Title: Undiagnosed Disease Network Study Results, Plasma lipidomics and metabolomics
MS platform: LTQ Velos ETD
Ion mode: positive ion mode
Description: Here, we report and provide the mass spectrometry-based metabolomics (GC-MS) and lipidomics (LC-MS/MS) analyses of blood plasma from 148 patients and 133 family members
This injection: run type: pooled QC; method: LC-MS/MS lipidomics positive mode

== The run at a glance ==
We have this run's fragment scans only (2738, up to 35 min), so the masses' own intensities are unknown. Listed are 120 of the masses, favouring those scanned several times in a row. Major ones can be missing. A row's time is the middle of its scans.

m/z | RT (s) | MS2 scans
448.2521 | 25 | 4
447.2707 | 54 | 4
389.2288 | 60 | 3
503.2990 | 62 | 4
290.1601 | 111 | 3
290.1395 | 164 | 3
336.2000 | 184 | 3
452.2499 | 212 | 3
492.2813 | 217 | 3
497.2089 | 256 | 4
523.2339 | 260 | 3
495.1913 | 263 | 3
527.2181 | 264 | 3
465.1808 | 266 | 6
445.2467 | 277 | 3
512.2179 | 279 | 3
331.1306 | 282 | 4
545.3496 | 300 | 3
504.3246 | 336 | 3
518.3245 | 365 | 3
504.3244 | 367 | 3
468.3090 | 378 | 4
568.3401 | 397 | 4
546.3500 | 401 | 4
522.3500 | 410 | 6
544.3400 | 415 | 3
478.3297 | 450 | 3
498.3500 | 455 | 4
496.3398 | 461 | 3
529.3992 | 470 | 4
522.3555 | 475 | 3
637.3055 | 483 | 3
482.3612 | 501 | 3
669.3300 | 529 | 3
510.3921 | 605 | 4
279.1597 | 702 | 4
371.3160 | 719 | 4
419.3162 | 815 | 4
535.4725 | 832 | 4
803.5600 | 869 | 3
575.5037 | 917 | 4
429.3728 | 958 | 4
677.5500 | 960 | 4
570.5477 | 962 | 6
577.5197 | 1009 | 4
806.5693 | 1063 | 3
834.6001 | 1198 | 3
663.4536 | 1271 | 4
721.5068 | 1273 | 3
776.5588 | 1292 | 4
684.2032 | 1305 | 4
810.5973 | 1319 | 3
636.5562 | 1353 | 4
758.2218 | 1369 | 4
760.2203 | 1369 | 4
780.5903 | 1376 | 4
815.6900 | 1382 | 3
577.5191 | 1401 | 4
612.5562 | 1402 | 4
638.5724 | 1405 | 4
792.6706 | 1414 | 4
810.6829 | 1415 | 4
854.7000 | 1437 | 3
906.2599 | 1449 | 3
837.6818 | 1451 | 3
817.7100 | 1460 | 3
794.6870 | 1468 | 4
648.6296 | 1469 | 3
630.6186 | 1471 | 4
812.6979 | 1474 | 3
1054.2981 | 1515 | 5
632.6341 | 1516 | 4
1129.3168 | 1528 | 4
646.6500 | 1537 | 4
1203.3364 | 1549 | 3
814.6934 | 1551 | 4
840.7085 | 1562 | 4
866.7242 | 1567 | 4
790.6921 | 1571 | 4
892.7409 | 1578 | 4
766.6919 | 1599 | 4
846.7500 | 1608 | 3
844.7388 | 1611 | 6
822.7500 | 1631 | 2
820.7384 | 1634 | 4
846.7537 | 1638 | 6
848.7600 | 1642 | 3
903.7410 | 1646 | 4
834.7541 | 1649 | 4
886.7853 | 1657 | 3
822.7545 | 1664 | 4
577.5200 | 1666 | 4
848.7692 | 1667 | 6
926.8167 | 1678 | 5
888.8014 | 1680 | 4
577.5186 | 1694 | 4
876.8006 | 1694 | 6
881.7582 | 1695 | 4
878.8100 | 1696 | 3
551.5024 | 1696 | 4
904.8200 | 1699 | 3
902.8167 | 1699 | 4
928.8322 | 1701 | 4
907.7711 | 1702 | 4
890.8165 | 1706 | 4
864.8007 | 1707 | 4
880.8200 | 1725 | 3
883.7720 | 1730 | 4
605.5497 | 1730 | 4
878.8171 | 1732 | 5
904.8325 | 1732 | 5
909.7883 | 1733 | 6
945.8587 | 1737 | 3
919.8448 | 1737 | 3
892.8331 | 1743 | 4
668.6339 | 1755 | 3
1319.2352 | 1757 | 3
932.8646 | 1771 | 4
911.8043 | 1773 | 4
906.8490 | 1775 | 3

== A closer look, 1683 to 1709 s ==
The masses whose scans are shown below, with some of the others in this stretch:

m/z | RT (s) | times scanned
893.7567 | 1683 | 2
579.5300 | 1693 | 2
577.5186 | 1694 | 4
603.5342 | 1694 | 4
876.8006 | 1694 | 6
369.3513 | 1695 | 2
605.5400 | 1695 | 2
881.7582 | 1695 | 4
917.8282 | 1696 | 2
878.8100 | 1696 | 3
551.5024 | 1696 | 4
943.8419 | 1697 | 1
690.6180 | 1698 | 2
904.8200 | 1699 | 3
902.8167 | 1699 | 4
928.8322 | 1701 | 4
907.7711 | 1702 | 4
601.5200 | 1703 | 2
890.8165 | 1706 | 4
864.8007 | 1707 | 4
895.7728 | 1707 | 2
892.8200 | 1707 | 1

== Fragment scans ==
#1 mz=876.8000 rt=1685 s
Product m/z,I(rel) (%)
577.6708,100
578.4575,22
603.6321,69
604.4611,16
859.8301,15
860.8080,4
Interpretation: The ion is C55H106NO6+. This scan alone may not settle the call.

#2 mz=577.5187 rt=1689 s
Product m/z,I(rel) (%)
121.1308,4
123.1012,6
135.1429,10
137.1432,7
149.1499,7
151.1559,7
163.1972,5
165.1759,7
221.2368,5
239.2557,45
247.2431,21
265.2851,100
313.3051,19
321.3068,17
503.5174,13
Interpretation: The ion is C37H69O4+. This scan alone may not settle the call.

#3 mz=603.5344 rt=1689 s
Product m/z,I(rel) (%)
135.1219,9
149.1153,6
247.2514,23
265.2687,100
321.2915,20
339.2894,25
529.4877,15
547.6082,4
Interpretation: Ion formula probably C39H71O4+. Much of the strong signal is not assigned to this ion.

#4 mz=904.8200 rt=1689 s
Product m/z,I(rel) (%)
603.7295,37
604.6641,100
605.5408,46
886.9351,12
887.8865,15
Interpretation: Ion formula probably C57H108NO6+. What was isolated is the M+2 isotope of that ion.

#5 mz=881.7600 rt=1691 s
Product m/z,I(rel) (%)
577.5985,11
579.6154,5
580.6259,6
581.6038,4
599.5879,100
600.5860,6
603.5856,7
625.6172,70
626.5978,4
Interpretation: The ion is C55H102NaO6+. This scan alone may not settle the call.

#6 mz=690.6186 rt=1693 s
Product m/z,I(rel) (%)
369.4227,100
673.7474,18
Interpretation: Ion formula probably C47H80NO2+. This scan alone may not settle the call. Much of the strong signal is not assigned to this ion.

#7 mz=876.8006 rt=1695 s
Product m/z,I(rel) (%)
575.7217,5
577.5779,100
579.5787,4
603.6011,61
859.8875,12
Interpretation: The ion is C55H106NO6+. (p = 0.98) Likely class: Glycerolipids. This scan alone may not settle the call.

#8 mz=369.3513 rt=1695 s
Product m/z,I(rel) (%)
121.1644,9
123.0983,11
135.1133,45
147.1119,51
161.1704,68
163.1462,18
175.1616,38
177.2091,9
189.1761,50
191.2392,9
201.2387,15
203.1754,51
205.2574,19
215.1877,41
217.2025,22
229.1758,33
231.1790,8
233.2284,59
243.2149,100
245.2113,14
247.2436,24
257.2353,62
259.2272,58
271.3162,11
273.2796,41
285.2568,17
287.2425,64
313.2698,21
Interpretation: Ion formula probably C27H45+. This scan alone may not settle the call. Much of the strong signal is not assigned to this ion.

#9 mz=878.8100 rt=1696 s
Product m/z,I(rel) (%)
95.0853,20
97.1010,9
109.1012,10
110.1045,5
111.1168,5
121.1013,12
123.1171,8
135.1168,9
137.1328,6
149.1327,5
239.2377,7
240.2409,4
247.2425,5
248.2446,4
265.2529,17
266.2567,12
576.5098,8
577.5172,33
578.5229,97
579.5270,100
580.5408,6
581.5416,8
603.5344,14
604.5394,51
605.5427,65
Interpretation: Ion formula probably C55H106NO6+. What was isolated is the M+2 isotope of that ion.

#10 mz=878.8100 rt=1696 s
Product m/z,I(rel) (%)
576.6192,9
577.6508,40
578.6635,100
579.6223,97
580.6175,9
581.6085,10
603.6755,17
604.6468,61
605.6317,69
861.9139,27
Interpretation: Ion formula probably C55H106NO6+. What was isolated is the M+2 isotope of that ion.

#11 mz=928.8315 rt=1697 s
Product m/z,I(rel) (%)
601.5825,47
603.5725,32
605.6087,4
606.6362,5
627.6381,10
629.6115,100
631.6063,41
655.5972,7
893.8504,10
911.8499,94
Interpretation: Ion formula probably C59H110NO6+. (p = 0.83). Likely class: Glycerolipids.
Peak assignments:
- 631.6063 C42H79O3+
- 603.5725 C40H75O3+
- 601.5825 C40H75NO2+•

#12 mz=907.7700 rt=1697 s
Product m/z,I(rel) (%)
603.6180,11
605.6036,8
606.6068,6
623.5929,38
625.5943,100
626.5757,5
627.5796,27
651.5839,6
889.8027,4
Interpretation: C57H104NaO6+; most likely C57H104O6 as [M+Na]+. No structure assigned. (p = 0.91). Likely class: Glycerolipids. This scan alone may not settle the call.
Peak assignments:
- 625.5943 C43H77O2+
- 605.6036 C44H77+

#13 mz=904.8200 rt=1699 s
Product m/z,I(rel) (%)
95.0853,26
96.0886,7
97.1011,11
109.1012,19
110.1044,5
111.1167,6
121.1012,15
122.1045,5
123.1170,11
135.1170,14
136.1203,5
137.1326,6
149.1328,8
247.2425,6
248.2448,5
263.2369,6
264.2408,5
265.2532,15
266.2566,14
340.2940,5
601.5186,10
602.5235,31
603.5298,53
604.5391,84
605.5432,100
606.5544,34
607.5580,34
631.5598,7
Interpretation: Ion formula probably C57H108NO6+. What was isolated is the M+2 isotope of that ion.

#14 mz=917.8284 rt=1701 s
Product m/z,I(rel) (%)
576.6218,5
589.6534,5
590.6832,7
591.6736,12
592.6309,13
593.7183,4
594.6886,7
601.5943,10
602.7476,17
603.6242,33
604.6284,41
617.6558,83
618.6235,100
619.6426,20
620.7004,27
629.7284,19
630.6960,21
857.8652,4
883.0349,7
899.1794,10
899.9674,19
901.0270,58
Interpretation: Ion formula probably C57H109N2O6+. This ion alone may not settle the call.

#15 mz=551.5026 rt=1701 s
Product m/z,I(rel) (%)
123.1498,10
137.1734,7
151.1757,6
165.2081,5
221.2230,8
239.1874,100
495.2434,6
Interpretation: The ion is C35H67O4+. This scan alone may not settle the call.

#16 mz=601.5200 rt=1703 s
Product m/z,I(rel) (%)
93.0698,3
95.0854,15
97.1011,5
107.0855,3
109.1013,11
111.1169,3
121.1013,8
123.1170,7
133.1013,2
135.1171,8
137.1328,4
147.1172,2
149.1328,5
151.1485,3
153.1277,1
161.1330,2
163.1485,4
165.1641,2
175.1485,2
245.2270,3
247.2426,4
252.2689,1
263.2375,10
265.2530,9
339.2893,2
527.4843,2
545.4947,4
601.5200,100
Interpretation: Ion formula probably C39H69O4+. (p = 0.85).
Peak assignments:
- 601.5200 C39H69O4+ (precursor)
- 545.4947 C36H65O3+
- 527.4843 C36H63O2+
- 339.2893 C21H39O3+
- 265.2530 C18H33O+
- 263.2375 C18H31O+
- 247.2426 C18H31+
- 245.2270 C18H29+
- 175.1485 C13H19+
- 165.1641 C12H21+
- 163.1485 C12H19+
- 161.1330 C12H17+
- 153.1277 C10H17O+
- 151.1485 C11H19+
- 149.1328 C11H17+
- 147.1172 C11H15+
- 137.1328 C10H17+
- 135.1171 C10H15+
- 133.1013 C10H13+
- 123.1170 C9H15+
- 121.1013 C9H13+
- 111.1169 C8H15+
- 109.1013 C8H13+
- 107.0855 C8H11+
- 97.1011 C7H13+
- 95.0854 C7H11+
- 93.0698 C7H9+

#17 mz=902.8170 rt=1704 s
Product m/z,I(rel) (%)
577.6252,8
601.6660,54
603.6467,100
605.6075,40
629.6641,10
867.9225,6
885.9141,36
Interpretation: Comes out with scan 12, and the two masses fit one molecule, C57H104O6, as [M+Na]+ there and [M+NH4]+ here. The ion is then C57H108NO6+.
Peak assignments:
- 603.6467 C42H83O+
- 601.6660 C43H85+

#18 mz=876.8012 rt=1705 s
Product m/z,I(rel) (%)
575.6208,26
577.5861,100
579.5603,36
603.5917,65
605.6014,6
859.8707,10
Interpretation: Ion formula probably C55H106NO6+. This scan alone may not settle the call.

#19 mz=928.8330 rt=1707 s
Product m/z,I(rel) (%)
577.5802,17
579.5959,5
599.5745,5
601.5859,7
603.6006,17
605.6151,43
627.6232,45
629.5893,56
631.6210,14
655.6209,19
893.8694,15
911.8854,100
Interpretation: Ion formula probably C59H110NO6+.

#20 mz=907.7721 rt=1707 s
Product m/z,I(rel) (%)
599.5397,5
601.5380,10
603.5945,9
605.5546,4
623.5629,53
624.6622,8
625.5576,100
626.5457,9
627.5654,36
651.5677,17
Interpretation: Ion formula probably C57H104NaO6+.
Peak assignments:
- 651.5677 C42H76NaO3+
- 625.5576 C42H73O3+
- 623.5629 C39H75O5+
- 601.5380 C36H73O6+

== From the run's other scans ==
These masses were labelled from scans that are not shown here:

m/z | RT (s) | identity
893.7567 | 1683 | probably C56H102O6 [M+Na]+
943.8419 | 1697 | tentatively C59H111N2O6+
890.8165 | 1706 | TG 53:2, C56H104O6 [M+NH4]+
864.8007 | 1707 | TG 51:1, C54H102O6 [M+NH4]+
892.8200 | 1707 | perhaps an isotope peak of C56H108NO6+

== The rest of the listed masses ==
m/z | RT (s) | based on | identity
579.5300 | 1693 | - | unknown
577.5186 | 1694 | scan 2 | probably C37H69O4+
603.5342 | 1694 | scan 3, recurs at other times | tentatively C39H71O4+ (the spectrum may be mixed) (perhaps background, or a peak's tail)
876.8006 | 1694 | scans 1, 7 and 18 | probably C55H106NO6+
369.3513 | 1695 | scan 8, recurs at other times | tentatively C27H45+ (the spectrum may be mixed) (perhaps background, or a peak's tail)
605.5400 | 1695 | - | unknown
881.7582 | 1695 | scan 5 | probably C55H102NaO6+
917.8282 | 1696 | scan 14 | tentatively C57H109N2O6+
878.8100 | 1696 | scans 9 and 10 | perhaps an isotope peak of C55H106NO6+
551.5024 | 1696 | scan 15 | probably C35H67O4+
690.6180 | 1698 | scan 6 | tentatively C47H80NO2+ (the spectrum may be mixed)
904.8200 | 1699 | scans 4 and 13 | perhaps an isotope peak of C57H108NO6+
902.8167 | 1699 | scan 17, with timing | probably [M+NH4]+ of the molecule that gives 907.7711 (C57H104O6)
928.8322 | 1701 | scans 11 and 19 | tentatively C59H110NO6+
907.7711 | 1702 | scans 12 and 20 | probably C57H104O6 [M+Na]+
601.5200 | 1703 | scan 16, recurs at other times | tentatively C39H69O4+ (perhaps background, or a peak's tail)
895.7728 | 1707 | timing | probably [M+Na]+ of the molecule that gives 890.8165 (TG 53:2)

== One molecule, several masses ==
- At 1702 s, 2 masses probably come from one molecule, C57H104O6: 907.7711 [M+Na]+ and 902.8167 [M+NH4]+.
- At 1706 s, 2 masses probably come from one molecule, TG 53:2 (C56H104O6): 890.8165 [M+NH4]+ and 895.7728 [M+Na]+.